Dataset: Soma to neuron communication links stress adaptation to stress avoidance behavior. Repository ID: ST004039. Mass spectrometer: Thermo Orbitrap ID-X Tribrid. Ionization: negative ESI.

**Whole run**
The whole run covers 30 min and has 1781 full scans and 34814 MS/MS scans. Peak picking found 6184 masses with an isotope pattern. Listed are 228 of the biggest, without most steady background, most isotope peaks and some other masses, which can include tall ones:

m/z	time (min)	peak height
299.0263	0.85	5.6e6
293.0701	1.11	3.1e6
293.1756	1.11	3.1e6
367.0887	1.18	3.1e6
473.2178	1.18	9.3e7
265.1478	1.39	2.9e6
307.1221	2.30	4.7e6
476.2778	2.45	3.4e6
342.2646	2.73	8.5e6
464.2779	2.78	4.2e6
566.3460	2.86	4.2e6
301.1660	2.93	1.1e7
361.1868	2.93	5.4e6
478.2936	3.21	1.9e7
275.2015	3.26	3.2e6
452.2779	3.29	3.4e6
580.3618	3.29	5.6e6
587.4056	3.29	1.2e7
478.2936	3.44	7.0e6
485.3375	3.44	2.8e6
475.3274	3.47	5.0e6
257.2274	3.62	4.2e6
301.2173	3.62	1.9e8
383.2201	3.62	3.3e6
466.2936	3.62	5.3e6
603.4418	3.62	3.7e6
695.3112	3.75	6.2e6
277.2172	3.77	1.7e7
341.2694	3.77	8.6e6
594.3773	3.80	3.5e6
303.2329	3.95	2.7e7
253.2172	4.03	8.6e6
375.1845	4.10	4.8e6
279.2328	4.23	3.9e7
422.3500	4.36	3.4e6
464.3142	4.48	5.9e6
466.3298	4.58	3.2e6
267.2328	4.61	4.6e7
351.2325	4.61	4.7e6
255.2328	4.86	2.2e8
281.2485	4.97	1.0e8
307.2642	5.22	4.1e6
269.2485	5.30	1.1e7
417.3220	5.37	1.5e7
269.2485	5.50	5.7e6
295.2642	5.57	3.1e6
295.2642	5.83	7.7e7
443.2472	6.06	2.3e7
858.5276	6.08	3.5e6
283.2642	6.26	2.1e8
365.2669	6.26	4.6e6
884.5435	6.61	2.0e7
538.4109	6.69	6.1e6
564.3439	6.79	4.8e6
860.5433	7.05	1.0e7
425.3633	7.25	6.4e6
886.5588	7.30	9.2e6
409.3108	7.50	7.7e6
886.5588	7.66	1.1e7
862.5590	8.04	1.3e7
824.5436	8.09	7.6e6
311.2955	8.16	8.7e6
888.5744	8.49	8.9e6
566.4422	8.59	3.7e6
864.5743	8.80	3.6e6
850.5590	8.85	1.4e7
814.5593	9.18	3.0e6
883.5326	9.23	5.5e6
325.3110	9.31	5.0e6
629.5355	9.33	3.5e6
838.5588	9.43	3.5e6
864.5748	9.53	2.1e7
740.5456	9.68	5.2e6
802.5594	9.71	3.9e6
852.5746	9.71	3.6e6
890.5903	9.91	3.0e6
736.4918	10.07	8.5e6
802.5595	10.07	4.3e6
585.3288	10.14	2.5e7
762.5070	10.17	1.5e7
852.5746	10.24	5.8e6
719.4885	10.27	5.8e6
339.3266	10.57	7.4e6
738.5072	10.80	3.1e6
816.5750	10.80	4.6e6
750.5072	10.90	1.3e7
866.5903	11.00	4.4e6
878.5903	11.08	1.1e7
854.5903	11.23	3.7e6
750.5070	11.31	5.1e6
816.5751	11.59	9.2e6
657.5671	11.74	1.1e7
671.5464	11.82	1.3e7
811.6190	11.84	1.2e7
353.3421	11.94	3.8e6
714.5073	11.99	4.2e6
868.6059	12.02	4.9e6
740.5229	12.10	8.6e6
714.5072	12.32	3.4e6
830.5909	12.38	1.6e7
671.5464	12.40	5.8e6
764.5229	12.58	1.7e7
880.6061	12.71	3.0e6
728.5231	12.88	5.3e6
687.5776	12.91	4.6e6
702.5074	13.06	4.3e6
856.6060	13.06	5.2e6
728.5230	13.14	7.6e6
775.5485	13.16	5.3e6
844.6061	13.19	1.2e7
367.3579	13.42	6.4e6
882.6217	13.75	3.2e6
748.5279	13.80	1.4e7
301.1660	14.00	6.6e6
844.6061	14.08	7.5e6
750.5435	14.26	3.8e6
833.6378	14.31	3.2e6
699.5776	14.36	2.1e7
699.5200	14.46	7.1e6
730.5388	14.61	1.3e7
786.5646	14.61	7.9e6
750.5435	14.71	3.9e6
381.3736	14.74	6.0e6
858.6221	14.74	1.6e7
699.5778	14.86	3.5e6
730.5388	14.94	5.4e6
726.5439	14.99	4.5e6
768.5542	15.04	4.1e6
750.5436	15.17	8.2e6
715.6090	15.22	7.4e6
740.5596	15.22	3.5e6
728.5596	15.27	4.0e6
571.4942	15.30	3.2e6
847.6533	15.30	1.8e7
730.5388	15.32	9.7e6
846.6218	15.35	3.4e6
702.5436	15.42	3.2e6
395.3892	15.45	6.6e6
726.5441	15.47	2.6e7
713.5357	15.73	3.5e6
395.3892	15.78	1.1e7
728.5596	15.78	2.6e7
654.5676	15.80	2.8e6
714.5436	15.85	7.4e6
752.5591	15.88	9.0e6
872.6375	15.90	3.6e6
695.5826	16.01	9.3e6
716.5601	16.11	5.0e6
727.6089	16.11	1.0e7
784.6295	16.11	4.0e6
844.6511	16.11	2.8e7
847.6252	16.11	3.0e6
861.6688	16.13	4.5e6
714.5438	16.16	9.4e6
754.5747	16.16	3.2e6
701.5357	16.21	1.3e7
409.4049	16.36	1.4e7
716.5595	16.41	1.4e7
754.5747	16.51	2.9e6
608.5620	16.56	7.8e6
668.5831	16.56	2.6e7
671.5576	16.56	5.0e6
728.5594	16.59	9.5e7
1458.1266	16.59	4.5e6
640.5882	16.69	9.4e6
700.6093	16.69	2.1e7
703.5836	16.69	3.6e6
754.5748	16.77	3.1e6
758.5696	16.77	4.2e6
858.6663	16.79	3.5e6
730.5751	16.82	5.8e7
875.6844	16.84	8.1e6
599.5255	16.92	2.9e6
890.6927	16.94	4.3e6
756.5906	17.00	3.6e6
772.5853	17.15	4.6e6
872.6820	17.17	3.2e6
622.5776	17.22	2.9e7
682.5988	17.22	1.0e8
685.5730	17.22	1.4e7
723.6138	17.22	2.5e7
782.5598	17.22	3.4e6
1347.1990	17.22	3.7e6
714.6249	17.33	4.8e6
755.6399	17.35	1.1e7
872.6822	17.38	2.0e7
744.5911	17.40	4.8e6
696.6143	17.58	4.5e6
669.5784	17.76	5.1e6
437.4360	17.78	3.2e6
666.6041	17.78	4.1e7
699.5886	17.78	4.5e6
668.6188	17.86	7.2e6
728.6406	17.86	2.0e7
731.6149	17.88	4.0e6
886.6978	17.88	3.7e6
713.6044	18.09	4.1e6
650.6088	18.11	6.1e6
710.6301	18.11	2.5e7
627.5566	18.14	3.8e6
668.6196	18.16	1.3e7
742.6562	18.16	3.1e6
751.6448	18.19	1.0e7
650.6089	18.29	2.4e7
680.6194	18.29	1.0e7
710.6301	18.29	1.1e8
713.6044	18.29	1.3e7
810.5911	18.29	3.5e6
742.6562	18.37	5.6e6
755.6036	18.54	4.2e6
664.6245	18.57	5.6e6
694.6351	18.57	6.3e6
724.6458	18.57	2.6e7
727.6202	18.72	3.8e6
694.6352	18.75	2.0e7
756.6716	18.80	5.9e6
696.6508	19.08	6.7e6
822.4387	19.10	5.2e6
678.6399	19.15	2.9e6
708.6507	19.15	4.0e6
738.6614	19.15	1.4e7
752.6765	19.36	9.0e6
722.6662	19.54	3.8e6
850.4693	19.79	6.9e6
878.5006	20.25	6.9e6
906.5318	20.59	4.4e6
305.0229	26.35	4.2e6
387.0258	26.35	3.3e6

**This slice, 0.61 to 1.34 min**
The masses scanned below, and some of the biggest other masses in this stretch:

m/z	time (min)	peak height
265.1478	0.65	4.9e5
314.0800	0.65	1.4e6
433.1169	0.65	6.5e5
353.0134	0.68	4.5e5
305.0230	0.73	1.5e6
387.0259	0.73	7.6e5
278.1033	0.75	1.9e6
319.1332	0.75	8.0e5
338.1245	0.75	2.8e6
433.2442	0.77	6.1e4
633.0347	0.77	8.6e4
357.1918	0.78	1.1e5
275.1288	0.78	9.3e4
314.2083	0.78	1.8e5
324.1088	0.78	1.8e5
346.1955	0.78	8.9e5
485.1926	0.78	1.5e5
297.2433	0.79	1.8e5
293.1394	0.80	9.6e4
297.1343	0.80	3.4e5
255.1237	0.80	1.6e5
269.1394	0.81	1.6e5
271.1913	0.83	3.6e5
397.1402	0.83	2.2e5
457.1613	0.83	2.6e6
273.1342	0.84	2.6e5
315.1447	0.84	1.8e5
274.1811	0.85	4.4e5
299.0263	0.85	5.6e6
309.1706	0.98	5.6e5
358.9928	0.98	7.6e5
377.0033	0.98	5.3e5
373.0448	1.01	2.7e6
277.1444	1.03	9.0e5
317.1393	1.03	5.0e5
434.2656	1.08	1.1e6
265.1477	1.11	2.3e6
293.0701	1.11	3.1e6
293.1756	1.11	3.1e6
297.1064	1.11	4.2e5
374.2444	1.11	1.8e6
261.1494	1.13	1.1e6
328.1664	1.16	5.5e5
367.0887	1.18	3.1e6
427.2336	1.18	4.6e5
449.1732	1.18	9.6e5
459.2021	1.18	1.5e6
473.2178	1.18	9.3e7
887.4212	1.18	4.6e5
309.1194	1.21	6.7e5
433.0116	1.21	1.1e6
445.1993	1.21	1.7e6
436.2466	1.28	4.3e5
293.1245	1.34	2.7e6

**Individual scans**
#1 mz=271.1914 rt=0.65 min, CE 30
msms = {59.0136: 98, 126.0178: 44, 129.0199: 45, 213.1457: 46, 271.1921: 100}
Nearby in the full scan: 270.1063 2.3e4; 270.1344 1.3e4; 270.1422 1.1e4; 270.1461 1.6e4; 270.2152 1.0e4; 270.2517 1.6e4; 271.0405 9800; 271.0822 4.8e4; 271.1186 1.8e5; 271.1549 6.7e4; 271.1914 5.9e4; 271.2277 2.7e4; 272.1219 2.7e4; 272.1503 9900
Ion formula C15H27O4-; adduct and structure open. Estimated probability 0.97.
Peaks: 59.0136 C2H3O2- | 129.0199 C5H5O4- | 271.1921 C15H27O4- (precursor)

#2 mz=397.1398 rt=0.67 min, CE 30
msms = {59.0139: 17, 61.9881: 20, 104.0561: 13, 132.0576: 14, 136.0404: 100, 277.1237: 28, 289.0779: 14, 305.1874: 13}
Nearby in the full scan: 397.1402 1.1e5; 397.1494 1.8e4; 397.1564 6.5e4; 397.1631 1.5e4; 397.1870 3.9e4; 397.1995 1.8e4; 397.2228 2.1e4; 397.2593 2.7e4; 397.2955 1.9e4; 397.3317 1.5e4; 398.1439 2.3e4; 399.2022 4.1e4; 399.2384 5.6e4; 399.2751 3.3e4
Formula candidates: C21H21N2O6-, score 0.91. If C21H21N2O6-: assigned ions: 277.1237 C19H17O2-, 136.0404 C7H6NO2-, 59.0139 C2H3O2-. The spectrum may be mixed.

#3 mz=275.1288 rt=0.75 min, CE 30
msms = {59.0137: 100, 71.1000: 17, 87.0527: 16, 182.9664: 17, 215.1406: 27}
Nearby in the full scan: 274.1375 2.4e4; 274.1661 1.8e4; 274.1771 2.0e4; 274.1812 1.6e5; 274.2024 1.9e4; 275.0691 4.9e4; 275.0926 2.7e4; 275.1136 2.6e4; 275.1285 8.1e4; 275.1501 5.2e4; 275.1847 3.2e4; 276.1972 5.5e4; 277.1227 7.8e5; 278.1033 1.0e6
Best ion formula, uncertain: C16H19O4-. Estimated probability 0.75. The spectrum may be mixed.
Peaks: 59.0137 C2H3O2-

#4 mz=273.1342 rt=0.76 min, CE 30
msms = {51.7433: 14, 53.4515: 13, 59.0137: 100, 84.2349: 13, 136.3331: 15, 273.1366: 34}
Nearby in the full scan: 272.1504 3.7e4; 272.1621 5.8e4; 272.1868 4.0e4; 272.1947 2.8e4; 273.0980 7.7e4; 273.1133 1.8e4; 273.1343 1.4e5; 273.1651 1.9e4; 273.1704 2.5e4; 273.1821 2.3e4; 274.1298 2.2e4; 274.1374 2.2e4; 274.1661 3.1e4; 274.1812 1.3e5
Ion formula C13H21O6-; adduct and structure open. A better scan would help confirm this. Estimated probability 0.91. The spectrum may be mixed.
Peaks: 59.0137 C2H3O2- | 273.1366 C13H21O6- (precursor)

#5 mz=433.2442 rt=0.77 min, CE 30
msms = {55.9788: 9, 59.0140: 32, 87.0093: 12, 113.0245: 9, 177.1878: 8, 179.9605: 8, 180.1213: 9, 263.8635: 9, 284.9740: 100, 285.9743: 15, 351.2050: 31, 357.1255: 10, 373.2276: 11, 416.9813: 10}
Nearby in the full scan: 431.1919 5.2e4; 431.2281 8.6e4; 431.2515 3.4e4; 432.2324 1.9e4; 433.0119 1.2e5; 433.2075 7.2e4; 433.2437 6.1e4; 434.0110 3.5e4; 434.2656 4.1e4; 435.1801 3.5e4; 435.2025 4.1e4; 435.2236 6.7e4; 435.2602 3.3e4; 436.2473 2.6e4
Best ion formula, uncertain: C21H37O9-. This ion alone may not settle the call. Some main peaks are unassigned, so the spectrum may be mixed. The spectrum may be mixed.

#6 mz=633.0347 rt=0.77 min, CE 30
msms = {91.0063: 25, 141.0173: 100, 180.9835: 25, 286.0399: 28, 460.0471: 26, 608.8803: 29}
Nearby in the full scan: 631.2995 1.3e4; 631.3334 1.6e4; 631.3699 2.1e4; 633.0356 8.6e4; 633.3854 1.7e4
Reads as salt cluster ion (C16H24O16Na7-). A better scan would help confirm this. Estimated probability 0.71.

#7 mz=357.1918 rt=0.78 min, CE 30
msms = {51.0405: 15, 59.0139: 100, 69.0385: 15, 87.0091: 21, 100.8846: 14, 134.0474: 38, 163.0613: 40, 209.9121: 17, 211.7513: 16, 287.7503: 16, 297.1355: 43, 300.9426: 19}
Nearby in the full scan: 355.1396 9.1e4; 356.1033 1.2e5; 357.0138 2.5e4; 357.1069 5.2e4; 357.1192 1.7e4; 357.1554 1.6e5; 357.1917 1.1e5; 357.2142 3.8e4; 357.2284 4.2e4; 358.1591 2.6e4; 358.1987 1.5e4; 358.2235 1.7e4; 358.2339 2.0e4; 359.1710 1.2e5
Ion formula C18H29O7-; adduct and structure open. A better scan would help confirm this. The spectrum may be mixed.

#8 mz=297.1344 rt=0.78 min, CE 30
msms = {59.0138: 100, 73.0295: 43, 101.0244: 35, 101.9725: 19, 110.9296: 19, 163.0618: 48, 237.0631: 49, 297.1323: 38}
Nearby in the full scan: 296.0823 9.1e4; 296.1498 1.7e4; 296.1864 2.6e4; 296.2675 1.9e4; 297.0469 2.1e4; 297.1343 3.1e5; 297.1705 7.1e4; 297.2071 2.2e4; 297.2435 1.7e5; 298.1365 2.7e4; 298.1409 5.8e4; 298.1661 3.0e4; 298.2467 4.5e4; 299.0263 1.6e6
Ion formula C15H21O6-; adduct and structure open. A better scan would help confirm this. Estimated probability 0.97. The spectrum may be mixed.
Peaks: 59.0138 C2H3O2- | 73.0295 C3H5O2- | 101.0244 C4H5O3- | 163.0618 C6H11O5- | 297.1323 C15H21O6- (precursor)

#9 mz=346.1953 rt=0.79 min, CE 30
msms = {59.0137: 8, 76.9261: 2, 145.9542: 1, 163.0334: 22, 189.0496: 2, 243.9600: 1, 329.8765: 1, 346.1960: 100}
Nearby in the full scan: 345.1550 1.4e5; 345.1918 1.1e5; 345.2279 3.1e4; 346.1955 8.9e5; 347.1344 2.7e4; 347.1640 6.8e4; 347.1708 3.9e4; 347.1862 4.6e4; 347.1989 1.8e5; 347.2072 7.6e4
Best ion formula, uncertain: C17H29O7-. The selected precursor is its M+1 isotope peak.

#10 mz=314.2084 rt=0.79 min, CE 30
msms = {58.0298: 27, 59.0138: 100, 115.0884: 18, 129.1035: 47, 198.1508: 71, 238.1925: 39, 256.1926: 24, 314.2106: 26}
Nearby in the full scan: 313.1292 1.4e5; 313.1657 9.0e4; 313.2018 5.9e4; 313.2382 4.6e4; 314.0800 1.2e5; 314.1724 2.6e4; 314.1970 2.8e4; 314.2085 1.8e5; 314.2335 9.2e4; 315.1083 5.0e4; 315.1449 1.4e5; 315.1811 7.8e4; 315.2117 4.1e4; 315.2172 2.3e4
Best ion formula, uncertain: C15H28N3O4-. A better scan would help confirm this. Estimated probability 0.74. The spectrum may be mixed.
Peaks: 58.0298 C2H4NO- | 59.0138 C2H3O2- | 115.0884 C5H11N2O- | 129.1035 C6H13N2O- | 198.1508 C11H20NO2- | 238.1925 C13H24N3O- (loss of C2H4O3) | 256.1926 C14H26NO3- (loss of CH2N2O) | 314.2106 C15H28N3O4- (precursor)

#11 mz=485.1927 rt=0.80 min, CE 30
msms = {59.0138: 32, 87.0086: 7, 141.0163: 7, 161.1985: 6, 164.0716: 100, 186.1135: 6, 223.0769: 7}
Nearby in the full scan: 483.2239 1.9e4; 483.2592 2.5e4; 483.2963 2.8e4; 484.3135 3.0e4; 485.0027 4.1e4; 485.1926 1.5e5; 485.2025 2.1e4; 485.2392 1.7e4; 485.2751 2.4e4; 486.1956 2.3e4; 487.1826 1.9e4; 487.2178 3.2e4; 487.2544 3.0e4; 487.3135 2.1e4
Formula candidates: C25H29N2O8-, score 0.72. The first would be C25H30N2O8 as [M-H]-. If C25H29N2O8-: assigned ions: 223.0769 C15H11O2-, 186.1135 C9H16NO3-, 164.0716 C9H10NO2-, 87.0086 C3H3O3-, 59.0138 C2H3O2-.

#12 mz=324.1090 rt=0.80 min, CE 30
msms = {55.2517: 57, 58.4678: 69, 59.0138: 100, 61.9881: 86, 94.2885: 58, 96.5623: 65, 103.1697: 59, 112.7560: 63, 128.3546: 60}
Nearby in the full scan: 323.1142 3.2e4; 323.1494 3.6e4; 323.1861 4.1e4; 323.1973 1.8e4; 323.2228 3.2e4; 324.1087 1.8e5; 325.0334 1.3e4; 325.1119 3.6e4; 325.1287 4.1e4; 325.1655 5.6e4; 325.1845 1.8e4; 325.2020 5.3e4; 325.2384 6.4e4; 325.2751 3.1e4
Best ion formula, uncertain: C15H18NO7-. This ion alone may not settle the call. Some main peaks are unassigned, so the spectrum may be mixed.

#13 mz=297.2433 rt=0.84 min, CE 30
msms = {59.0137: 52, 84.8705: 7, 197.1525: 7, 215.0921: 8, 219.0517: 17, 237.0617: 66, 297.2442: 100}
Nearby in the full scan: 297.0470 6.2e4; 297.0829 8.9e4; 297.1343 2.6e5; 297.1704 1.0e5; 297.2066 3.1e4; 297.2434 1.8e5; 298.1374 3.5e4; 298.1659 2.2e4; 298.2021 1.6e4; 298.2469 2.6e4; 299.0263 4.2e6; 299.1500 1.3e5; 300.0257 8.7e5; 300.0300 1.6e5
Ion formula C18H33O3-; adduct and structure open. A better scan would help confirm this. The spectrum may be mixed.

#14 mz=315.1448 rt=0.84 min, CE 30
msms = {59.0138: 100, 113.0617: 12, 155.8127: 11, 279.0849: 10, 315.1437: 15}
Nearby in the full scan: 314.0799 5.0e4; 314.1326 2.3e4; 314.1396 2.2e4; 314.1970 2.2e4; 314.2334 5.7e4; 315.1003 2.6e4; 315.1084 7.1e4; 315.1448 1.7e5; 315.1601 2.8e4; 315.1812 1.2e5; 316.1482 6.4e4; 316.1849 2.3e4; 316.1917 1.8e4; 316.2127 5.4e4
Best ion formula, uncertain: C15H23O7-. Estimated probability 0.54. The spectrum may be mixed.
Peaks: 59.0138 C2H3O2- | 113.0617 C6H9O2- | 315.1437 C15H23O7- (precursor)

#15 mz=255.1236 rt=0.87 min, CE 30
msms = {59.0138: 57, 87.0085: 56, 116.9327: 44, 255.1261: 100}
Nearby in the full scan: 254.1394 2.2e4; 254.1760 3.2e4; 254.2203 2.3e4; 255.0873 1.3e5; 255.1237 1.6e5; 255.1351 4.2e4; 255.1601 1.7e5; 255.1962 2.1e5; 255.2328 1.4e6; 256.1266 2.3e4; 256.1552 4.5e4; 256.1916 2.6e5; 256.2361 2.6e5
C13H19O5-; most likely C13H20O5 as [M-H]-. No structure assigned. Estimated probability 0.70. The spectrum may be mixed.
Peaks: 59.0138 C2H3O2- | 87.0085 C3H3O3- | 255.1261 C13H19O5- (precursor)

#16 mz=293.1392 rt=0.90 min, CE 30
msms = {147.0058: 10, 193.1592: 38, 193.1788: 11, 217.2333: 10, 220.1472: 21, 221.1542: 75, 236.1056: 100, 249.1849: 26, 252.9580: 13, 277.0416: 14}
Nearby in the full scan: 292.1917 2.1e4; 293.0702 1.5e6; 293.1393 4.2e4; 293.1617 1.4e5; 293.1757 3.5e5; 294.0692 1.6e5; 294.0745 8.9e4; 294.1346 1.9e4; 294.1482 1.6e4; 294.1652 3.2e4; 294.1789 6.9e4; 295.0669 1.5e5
Best ion formula, uncertain: C16H21O5-. Estimated probability 0.68. The spectrum may be mixed.
Peaks: 193.1592 C13H21O- (loss of C3O4) | 220.1472 C14H20O2-• | 221.1542 C14H21O2- (loss of C2O3) | 236.1056 C13H16O4-•

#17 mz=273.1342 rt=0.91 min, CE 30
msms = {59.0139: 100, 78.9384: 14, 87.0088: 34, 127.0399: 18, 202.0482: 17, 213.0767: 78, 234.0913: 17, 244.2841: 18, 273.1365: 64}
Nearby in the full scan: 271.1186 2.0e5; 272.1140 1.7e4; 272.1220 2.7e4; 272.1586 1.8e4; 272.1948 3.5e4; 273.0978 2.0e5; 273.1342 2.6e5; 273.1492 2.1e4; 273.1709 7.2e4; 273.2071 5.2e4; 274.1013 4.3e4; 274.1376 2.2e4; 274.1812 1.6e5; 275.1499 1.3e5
Formula candidates: C13H21O6-, score 0.94. The first would be C13H22O6 as [M-H]-. If C13H21O6-: assigned ions: 213.0767 C10H13O5-, 127.0399 C6H7O3-, 87.0088 C3H3O3-, 59.0139 C2H3O2-. The spectrum may be mixed.

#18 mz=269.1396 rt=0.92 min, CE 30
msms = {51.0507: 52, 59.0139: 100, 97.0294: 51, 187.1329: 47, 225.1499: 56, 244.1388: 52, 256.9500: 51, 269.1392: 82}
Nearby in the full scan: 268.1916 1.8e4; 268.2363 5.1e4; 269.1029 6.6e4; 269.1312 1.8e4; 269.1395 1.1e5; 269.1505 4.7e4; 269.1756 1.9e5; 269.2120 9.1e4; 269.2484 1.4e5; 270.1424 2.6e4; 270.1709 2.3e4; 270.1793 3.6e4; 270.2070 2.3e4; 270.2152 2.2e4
Best ion formula, uncertain: C14H21O5-. A better scan would help confirm this. Estimated probability 0.83. The spectrum may be mixed.
Peaks: 59.0139 C2H3O2- | 97.0294 C5H5O2- | 187.1329 C10H19O3- (loss of C4H2O2) | 225.1499 C13H21O3- (loss of CO2) | 269.1392 C14H21O5- (precursor)

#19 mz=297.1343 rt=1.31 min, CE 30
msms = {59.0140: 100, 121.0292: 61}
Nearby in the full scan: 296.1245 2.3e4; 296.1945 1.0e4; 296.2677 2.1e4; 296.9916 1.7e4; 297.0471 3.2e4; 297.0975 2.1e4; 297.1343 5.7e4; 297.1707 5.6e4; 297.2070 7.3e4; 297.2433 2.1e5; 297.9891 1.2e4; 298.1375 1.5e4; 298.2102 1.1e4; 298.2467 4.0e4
Best ion formula, uncertain: C15H21O6-. A better scan would help confirm this. Estimated probability 0.89. The spectrum may be mixed.
Peaks: 59.0140 C2H3O2- | 121.0292 C7H5O2-

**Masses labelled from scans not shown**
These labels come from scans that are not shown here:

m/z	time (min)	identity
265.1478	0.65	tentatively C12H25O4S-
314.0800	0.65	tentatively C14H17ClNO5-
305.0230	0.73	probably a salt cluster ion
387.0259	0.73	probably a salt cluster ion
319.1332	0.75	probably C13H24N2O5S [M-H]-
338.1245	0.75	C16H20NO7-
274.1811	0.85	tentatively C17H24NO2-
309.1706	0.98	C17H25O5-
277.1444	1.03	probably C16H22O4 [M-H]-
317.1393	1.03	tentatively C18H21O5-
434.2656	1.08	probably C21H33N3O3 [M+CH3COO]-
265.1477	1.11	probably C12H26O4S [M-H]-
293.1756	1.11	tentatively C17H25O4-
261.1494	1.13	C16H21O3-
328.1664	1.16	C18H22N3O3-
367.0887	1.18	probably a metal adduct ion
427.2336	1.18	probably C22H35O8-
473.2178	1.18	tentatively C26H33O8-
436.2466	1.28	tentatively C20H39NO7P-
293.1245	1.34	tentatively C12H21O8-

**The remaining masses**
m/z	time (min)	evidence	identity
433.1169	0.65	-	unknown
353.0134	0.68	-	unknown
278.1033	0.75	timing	probably [M-H]- of the molecule that gives 338.1245 (C14H17NO5)
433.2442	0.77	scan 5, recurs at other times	tentatively C21H37O9- (the spectrum may be mixed) (perhaps background, or a peak's tail)
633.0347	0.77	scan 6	probably a salt cluster ion
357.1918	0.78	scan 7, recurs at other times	probably C18H29O7- (the spectrum may be mixed) (perhaps background, or a peak's tail)
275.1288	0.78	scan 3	tentatively C16H19O4- (the spectrum may be mixed)
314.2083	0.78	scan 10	tentatively C15H28N3O4- (the spectrum may be mixed)
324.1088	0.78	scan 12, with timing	probably [M+HCOO]- of the molecule that gives 338.1245 (C14H17NO5)
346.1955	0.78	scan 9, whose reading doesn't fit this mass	unknown
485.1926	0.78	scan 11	unknown
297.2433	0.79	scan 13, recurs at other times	probably C18H33O3- (the spectrum may be mixed) (perhaps background, or a peak's tail)
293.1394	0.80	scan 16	tentatively C16H21O5- (the spectrum may be mixed)
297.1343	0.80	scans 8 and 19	probably C15H21O6- (the spectrum may be mixed)
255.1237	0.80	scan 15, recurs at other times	probably C13H20O5 [M-H]- (the spectrum may be mixed) (perhaps background, or a peak's tail)
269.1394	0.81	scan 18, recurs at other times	tentatively C14H21O5- (the spectrum may be mixed) (perhaps background, or a peak's tail)
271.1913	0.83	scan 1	C15H27O4-
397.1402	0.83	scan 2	unknown
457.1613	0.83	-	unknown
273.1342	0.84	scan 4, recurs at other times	probably C13H21O6- (the spectrum may be mixed) (perhaps background, or a peak's tail)
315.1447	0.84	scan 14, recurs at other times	tentatively C15H23O7- (the spectrum may be mixed) (perhaps background, or a peak's tail)
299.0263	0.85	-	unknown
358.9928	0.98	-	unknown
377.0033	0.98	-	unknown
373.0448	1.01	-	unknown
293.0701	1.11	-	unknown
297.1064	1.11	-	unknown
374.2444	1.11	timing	probably [M-H]- of the molecule that gives 434.2656 (C21H33N3O3)
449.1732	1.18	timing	probably [M+Cl]- of the molecule that gives 473.2178 (tentatively C24H30O6)
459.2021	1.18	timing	probably [M+HCOO]- of the molecule that gives 473.2178 (tentatively C24H30O6)
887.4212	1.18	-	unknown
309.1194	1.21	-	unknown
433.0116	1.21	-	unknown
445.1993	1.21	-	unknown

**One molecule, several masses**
- At 0.75 min, 3 masses probably come from one molecule, C14H17NO5: 338.1245 [M+CH3COO]-, 278.1033 [M-H]- and 324.1088 [M+HCOO]-.
- At 1.08 min, 2 masses probably come from one molecule, C21H33N3O3: 434.2656 [M+CH3COO]- and 374.2444 [M-H]-.
- At 1.18 min, 3 masses probably come from one molecule, C24H30O6: 473.2178 [M+CH3COO]-, 459.2021 [M+HCOO]- and 449.1732 [M+Cl]-.